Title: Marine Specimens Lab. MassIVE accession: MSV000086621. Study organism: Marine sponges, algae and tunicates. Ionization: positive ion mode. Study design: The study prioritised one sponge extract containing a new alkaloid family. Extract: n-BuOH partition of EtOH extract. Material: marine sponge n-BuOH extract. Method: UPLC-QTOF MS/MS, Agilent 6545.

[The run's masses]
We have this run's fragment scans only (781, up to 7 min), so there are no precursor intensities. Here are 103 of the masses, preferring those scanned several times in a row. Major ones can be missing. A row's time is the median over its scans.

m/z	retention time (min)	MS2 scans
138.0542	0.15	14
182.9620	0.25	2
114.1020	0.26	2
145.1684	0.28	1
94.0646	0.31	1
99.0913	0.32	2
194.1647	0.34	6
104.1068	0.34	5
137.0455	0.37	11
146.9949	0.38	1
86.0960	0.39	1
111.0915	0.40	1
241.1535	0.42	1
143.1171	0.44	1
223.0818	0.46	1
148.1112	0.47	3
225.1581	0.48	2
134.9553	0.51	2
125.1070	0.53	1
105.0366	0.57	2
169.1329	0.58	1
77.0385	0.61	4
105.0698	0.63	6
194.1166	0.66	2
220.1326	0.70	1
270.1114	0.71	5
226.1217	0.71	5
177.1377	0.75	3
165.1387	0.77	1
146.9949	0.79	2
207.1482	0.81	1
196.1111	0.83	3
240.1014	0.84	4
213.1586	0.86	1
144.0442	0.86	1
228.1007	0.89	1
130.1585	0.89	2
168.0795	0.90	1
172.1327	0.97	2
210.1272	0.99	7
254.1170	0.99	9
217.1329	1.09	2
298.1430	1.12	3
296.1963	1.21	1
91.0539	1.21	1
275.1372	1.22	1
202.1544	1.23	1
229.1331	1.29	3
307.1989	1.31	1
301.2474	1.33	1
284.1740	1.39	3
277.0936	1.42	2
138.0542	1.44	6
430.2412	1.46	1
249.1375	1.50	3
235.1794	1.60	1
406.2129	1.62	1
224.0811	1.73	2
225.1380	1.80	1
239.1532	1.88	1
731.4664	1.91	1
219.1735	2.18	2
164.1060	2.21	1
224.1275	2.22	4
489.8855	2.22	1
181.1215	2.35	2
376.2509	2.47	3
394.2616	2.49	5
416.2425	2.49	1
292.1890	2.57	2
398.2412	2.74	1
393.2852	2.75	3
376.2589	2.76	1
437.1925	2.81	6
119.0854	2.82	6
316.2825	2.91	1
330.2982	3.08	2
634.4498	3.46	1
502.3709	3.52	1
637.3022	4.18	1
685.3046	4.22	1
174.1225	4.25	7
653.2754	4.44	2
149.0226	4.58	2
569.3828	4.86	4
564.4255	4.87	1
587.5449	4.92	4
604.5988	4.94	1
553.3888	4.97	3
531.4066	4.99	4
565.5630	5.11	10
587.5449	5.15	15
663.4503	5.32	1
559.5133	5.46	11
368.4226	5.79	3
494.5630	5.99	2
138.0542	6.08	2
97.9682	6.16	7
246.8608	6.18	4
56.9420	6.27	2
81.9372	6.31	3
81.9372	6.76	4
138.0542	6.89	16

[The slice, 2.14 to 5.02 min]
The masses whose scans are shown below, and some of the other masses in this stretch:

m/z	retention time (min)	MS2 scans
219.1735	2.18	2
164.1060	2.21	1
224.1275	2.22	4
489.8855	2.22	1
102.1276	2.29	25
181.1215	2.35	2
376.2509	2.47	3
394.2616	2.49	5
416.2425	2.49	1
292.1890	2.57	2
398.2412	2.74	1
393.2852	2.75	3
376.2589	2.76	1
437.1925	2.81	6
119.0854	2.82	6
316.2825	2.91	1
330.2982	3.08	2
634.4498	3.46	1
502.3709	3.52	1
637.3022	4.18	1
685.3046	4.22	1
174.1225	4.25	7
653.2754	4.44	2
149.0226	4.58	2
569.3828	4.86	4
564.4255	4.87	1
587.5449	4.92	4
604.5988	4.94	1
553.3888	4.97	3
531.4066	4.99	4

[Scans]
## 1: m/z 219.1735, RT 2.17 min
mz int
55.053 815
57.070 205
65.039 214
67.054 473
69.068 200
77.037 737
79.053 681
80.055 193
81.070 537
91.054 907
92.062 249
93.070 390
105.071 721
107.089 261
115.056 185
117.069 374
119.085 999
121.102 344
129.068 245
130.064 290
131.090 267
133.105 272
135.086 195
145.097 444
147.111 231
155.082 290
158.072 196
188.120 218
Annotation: Ion formula C15H23O+; adduct and structure open.
Peaks: 55.053: C4H7+ loss of C11H16O; 57.070: C4H9+ loss of C11H14O; 65.039: C5H5+ loss of C10H18O; 67.054: C5H7+ loss of C10H16O; 77.037: C6H5+ loss of C9H18O; 79.053: C6H7+ loss of C9H16O; 81.070: C6H9+ loss of C9H14O; 91.054: C7H7+ loss of C8H16O; 93.070: C7H9+ loss of C8H14O; 105.071: C8H9+ loss of C7H14O; 117.069: C9H9+ loss of C6H14O; 119.085: C9H11+ loss of C6H12O; 121.102: C9H13+ loss of C6H10O

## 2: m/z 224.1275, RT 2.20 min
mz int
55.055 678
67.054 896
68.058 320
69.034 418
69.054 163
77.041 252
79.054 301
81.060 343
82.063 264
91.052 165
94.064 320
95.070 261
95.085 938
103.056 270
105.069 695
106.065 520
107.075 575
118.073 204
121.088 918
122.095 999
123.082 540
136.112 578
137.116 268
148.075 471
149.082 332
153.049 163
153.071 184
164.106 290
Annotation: Ion formula C12H18NO3+; adduct and structure open.
Peaks: 55.055: C4H7+ loss of C8H11NO3; 67.054: C5H7+ loss of C7H11NO3; 69.034: C4H5O+ loss of C8H13NO2; 79.054: C6H7+ loss of C6H11NO3; 94.064: C6H8N+ loss of C6H10O3; 95.085: C7H11+ loss of C5H7NO3; 103.056: C8H7+ loss of C4H11NO3; 105.069: C8H9+ loss of C4H9NO3; 106.065: C7H8N+ loss of C5H10O3; 122.095: C8H12N+ loss of C4H6O3; 136.112: C9H14N+ loss of C3H4O3; 148.075: C9H10NO+ loss of C3H8O2; 153.071: C12H9+; 164.106: C10H14NO+ loss of C2H4O2

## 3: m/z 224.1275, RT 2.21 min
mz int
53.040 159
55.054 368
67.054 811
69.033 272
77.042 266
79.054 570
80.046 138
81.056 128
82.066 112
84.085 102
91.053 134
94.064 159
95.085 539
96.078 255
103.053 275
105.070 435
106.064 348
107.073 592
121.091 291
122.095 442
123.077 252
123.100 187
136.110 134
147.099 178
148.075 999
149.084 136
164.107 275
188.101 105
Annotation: Ion formula C12H18NO3+; adduct and structure open.
Peaks: 53.040: C4H5+ loss of C8H13NO3; 55.054: C4H7+ loss of C8H11NO3; 67.054: C5H7+ loss of C7H11NO3; 69.033: C4H5O+ loss of C8H13NO2; 79.054: C6H7+ loss of C6H11NO3; 82.066: C5H8N+ loss of C7H10O3; 91.053: C7H7+ loss of C5H11NO3; 94.064: C6H8N+ loss of C6H10O3; 95.085: C7H11+ loss of C5H7NO3; 103.053: C8H7+ loss of C4H11NO3; 105.070: C8H9+ loss of C4H9NO3; 106.064: C7H8N+ loss of C5H10O3; 122.095: C8H12N+ loss of C4H6O3; 148.075: C9H10NO+ loss of C3H8O2; 164.107: C10H14NO+ loss of C2H4O2

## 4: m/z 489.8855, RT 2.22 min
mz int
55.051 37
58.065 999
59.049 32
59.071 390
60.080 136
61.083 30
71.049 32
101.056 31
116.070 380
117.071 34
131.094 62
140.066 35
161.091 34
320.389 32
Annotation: Small ions: 116.070 C5H10NO2+, 60.080 C3H10N+, 58.065 C3H8N+. No formula scored well. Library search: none.

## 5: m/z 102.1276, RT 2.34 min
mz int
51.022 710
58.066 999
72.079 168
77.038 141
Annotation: Likely formula C6H15N ([M+H]+, ion C6H16N+). Class: Organonitrogen compounds.
Peaks: 58.066: C3H8N+ loss of C3H8; 72.079: C4H10N+ loss of C2H6
Candidates for C6H15N [M+H]+, with the chance of each: Triethylamine, CCN(CC)CC (0.30); N,N-dimethylbutylamine, CCCCN(C)C (0.10); hexylamine, CCCCCCN (0.07); not listed (0.53)

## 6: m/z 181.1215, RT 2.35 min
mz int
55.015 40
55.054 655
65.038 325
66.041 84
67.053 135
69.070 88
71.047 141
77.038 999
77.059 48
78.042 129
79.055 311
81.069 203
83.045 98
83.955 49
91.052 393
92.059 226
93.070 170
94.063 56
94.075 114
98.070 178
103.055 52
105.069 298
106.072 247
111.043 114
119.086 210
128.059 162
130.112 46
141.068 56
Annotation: Likely formula C11H16O2 ([M+H]+, ion C11H17O2+).
Peaks: 55.054: C4H7+ loss of C7H10O2; 65.038: C5H5+ loss of C6H12O2; 67.053: C5H7+ loss of C6H10O2; 69.070: C5H9+ loss of C6H8O2; 77.038: C6H5+ loss of C5H12O2; 77.059: C3H9O2+ loss of C8H8; 79.055: C6H7+ loss of C5H10O2; 81.069: C6H9+ loss of C5H8O2; 93.070: C7H9+ loss of C4H8O2; 103.055: C8H7+; 105.069: C8H9+ loss of C3H8O2; 111.043: C6H7O2+ loss of C5H10; 119.086: C9H11+ loss of C2H6O2

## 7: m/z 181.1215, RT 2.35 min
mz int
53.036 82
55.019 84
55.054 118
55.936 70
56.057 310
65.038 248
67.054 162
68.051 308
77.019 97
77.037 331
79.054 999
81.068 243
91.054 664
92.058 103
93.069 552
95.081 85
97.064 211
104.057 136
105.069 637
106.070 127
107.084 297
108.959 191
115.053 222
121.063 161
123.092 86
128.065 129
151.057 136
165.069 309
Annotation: Ion formula C11H17O2+; adduct and structure open.
Peaks: 55.019: C3H3O+ loss of C8H14O; 55.054: C4H7+ loss of C7H10O2; 65.038: C5H5+ loss of C6H12O2; 67.054: C5H7+ loss of C6H10O2; 77.037: C6H5+ loss of C5H12O2; 79.054: C6H7+ loss of C5H10O2; 81.068: C6H9+ loss of C5H8O2; 91.054: C7H7+ loss of C4H10O2; 93.069: C7H9+ loss of C4H8O2; 97.064: C6H9O+ loss of C5H8O; 105.069: C8H9+ loss of C3H8O2; 107.084: C8H11+ loss of C3H6O2
Candidates for C11H16O2 [M+H]+, with the chance of each: Dihydroactinidiolide, CC1(C)CCCC2(C)OC(=O)C=C12 (0.23); not listed (0.77)

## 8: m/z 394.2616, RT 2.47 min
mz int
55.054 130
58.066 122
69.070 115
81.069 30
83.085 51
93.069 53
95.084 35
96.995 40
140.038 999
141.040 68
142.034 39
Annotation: Ion formula C19H40NO5S+; adduct and structure open. This ion alone may not settle the call.
Peaks: 55.054: C4H7+; 58.066: C3H8N+; 69.070: C5H9+; 83.085: C6H11+; 93.069: C7H9+; 96.995: CH5O3S+; 140.038: C3H10NO3S+

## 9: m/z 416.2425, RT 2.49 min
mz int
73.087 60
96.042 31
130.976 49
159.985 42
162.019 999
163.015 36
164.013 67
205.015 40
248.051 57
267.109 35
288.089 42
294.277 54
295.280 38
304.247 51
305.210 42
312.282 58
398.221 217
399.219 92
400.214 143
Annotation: Ranked ion formulas (unconfirmed): C19H39NNaO5S+ 0.20. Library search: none.

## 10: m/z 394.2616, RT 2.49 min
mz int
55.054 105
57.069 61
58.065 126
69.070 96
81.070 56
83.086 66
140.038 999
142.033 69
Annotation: Ion formula C19H40NO5S+; adduct and structure open. This ion alone may not settle the call.
Peaks: 55.054: C4H7+; 57.069: C4H9+; 58.065: C3H8N+; 69.070: C5H9+; 81.070: C6H9+; 83.086: C6H11+; 140.038: C3H10NO3S+; 142.033: C6H8NOS+

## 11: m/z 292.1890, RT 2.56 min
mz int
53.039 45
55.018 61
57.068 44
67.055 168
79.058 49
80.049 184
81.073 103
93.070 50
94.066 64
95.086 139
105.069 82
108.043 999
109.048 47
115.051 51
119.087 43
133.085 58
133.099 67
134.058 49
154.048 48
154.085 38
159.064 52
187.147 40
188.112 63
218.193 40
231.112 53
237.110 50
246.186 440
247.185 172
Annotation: Likely formula C17H25NO3 ([M+H]+, ion C17H26NO3+).
Peaks: 53.039: C4H5+; 55.018: C3H3O+; 67.055: C5H7+; 80.049: C5H6N+; 93.070: C7H9+ loss of C10H17NO3; 94.066: C6H8N+ loss of C11H18O3; 95.086: C7H11+ loss of C10H15NO3; 105.069: C8H9+ loss of C9H17NO3; 108.043: C6H6NO+ loss of C11H20O2; 119.087: C9H11+ loss of C8H15NO3; 187.147: C14H19+ loss of C3H7NO3; 246.186: C16H24NO+ loss of CH2O2

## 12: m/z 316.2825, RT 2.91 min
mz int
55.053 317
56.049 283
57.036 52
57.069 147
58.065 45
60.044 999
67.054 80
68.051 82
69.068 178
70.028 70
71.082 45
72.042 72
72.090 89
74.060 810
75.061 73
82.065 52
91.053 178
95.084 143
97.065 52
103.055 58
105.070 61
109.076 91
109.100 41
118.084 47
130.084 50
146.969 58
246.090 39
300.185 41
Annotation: Likely formula C18H37NO3 ([M+H]+, ion C18H38NO3+).
Peaks: 55.053: C4H7+; 56.049: C3H6N+; 57.069: C4H9+; 58.065: C3H8N+; 60.044: C2H6NO+; 67.054: C5H7+; 68.051: C4H6N+; 70.028: C3H4NO+; 74.060: C3H8NO+; 82.065: C5H8N+; 91.053: C7H7+; 95.084: C7H11+; 97.065: C6H9O+; 103.055: C8H7+; 105.070: C8H9+; 109.100: C8H13+

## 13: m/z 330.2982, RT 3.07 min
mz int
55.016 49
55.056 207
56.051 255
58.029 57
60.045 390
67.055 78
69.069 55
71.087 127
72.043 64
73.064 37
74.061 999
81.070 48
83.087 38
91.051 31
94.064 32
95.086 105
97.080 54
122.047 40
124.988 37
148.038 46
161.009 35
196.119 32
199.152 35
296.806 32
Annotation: Ion formula C19H40NO3+; adduct and structure open.
Peaks: 58.029: C2H4NO+; 60.045: C2H6NO+; 67.055: C5H7+; 69.069: C5H9+; 71.087: C5H11+; 72.043: C3H6NO+; 74.061: C3H8NO+; 81.070: C6H9+; 95.086: C7H11+

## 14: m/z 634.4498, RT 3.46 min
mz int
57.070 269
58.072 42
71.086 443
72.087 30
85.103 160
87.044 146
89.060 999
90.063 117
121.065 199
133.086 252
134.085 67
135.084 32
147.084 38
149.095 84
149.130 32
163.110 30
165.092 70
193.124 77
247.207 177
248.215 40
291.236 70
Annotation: [M+NH4]+ of C33H60O10. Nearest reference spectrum Nonoxynol-9, C(COCCOCCOCCOCCOCCOCCOCCOCCO)Oc1ccc(CCCCCCCCC)cc1; the fit is partial, so an isomer is as likely. (Phenol ethers).
Peaks: 57.070: C4H9+; 71.086: C5H11+; 87.044: C4H7O2+; 89.060: C4H9O2+; 121.065: C8H9O+; 133.086: C6H13O3+; 149.095: C10H13O+; 163.110: C11H15O+; 165.092: C10H13O2+; 247.207: C17H27O+

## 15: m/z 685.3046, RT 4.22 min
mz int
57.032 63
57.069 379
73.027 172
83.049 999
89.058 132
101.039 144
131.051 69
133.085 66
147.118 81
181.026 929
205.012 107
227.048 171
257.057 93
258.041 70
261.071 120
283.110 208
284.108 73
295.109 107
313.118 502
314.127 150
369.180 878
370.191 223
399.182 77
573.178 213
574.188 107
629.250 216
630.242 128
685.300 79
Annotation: Small ions: 147.118 C11H15+, 101.039 C8H5+, 73.027 C3H5O2+, 57.069 C4H9+. No formula scored well. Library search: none.

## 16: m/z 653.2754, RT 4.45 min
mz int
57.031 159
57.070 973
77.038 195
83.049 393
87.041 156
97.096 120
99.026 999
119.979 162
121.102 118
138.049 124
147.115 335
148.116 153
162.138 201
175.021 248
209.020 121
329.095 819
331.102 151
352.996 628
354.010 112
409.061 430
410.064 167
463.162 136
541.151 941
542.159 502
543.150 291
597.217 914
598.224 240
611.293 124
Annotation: Mass differences fit C4H8 to 597.217. Small ions: 121.102 C9H13+, 57.070 C4H9+. No formula scored well. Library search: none.

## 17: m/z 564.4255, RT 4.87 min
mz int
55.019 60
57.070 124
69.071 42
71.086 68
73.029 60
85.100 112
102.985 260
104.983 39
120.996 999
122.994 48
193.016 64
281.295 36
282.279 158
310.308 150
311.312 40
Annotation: Likely formula C30H58O6S ([M+NH4]+, ion C30H62NO6S+).
Peaks: 55.019: C3H3O+; 57.070: C4H9+; 69.071: C5H9+; 71.086: C5H11+; 73.029: C3H5O2+; 85.100: C6H13+; 102.985: C3H3O2S+; 120.996: C3H5O3S+; 193.016: C6H9O5S+; 282.279: C18H36NO+; 310.308: C20H40NO+
Candidates for C30H58O6S [M+NH4]+, with the chance of each: Propanoic acid, 3,3'-sulfonylbis-, didodecyl ester, CCCCCCCCCCCCOC(=O)CCS(=O)(=O)CCC(=O)OCCCCCCCCCCCC (0.17); CCCCCCCCCCC(C)OC(=O)CCS(=O)(=O)CCC(=O)OC(C)CCCCCCCCCC (in silico) (0.03); not listed (0.80)

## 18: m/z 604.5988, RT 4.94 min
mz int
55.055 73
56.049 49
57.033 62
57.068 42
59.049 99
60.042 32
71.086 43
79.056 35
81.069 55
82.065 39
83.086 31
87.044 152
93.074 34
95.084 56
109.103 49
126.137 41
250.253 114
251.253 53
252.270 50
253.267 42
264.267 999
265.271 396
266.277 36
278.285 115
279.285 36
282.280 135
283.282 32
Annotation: Cer 18:1;O2/22:0, C40H79NO3, [M+H-H2O]+; ceramide by its class-specific fragments. Double-bond positions are not determined.
Peaks: 55.055: C4H7+; 56.049: C3H6N+; 57.033: C3H5O+; 57.068: C4H9+; 59.049: C3H7O+; 71.086: C5H11+; 81.069: C6H9+; 87.044: C4H7O2+; 250.253: C17H32N+; 252.270: C17H34N+; 264.267: C18H34N+; 278.285: C19H36N+; 282.280: C18H36NO+

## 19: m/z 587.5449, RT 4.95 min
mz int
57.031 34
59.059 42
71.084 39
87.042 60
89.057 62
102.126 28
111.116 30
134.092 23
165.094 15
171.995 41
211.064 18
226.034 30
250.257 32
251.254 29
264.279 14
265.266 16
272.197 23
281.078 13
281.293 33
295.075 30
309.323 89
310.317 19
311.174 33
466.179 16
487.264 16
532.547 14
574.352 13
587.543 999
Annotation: Best ion formula, uncertain: C36H72N2NaO2+. This ion alone may not settle the call.

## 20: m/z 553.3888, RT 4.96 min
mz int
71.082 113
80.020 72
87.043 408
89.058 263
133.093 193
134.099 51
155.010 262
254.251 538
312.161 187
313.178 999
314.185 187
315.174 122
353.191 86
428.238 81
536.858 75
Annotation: Best ion formula, uncertain: C30H58NaO5S+. A better scan would help confirm this.
Peaks: 87.043: C4H7O2+; 313.178: C15H30NaO3S+
Candidates for C30H58O5S [M+Na]+, with the chance of each: Didodecyl 3,3'-sulphinylbispropionate, CCCCCCCCCCCCOC(=O)CC[S+]([O-])CCC(=O)OCCCCCCCCCCCC (0.24); not listed (0.76)

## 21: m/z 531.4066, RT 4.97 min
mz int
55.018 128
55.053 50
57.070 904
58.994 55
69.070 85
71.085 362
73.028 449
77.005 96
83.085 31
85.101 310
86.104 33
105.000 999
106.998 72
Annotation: [M+H]+ of C30H58O5S; probably CCCCCCCCCCCCOC(=O)CCSCCC(=O)OCCCCCCC(O)CCCCC or a near isomer. Class: Carboxylic acids and derivatives.
Peaks: 55.018: C3H3O+; 57.070: C4H9+; 58.994: C2H3S+; 69.070: C5H9+; 71.085: C5H11+; 73.028: C3H5O2+; 77.005: C2H5OS+; 85.101: C6H13+; 105.000: C3H5O2S+; 106.998: C2H3O5+

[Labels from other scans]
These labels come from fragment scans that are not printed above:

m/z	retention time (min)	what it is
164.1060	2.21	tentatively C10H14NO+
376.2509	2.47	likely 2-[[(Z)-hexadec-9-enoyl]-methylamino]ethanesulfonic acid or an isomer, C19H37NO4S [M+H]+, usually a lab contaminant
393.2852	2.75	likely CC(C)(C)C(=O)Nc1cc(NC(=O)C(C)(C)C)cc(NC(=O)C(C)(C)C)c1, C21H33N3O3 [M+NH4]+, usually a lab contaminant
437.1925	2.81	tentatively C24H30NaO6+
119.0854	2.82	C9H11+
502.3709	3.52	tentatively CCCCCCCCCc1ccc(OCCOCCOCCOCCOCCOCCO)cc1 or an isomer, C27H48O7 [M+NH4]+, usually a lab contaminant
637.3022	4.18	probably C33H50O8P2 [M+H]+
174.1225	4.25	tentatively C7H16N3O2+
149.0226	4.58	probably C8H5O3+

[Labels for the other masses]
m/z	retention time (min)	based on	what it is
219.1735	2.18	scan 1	C15H23O+
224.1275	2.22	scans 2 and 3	C12H18NO3+
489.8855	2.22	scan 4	not assigned
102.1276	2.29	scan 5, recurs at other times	probably C6H15N [M+H]+ (perhaps background, or a peak's tail)
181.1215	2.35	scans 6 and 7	probably C11H16O2 [M+H]+
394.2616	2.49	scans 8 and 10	probably C19H40NO5S+
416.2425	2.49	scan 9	not assigned
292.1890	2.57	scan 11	probably C17H25NO3 [M+H]+
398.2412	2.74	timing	probably [M+Na]+ of the molecule that gives 393.2852 (C21H33N3O3), usually a lab contaminant
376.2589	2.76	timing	probably [M+H]+ of the molecule that gives 393.2852 (C21H33N3O3), usually a lab contaminant
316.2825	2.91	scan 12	probably C18H37NO3 [M+H]+
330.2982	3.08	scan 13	C19H40NO3+
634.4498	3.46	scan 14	tentatively Nonoxynol-9 or an isomer, C33H60O10 [M+NH4]+, usually a lab contaminant
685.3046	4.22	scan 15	not assigned
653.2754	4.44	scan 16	not assigned
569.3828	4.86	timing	probably [M+Na]+ of the molecule that gives 564.4255 (C30H58O6S)
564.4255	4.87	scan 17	probably C30H58O6S [M+NH4]+
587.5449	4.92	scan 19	tentatively C36H72N2NaO2+
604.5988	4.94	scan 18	Cer 18:1;O2/22:0, C40H79NO3 [M+H-H2O]+
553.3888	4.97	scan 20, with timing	probably [M+Na]+ of the molecule that gives 531.4066 (likely CCCCCCCCCCCCOC(=O)CCSCCC(=O)OCCCCCCC(O)CCCCC or an isomer), usually a lab contaminant
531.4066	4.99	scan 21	likely CCCCCCCCCCCCOC(=O)CCSCCC(=O)OCCCCCCC(O)CCCCC or an isomer, C30H58O5S [M+H]+, usually a lab contaminant

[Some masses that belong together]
- At 2.75 min, 3 masses probably come from one molecule, likely CC(C)(C)C(=O)Nc1cc(NC(=O)C(C)(C)C)cc(NC(=O)C(C)(C)C)c1 (C21H33N3O3), usually a lab contaminant: 393.2852 [M+NH4]+, 376.2589 [M+H]+ and 398.2412 [M+Na]+.
- At 4.87 min, 2 masses probably come from one molecule, C30H58O6S: 564.4255 [M+NH4]+ and 569.3828 [M+Na]+.
- At 4.99 min, 2 masses probably come from one molecule, likely CCCCCCCCCCCCOC(=O)CCSCCC(=O)OCCCCCCC(O)CCCCC or an isomer (C30H58O5S), usually a lab contaminant: 531.4066 [M+H]+ and 553.3888 [M+Na]+.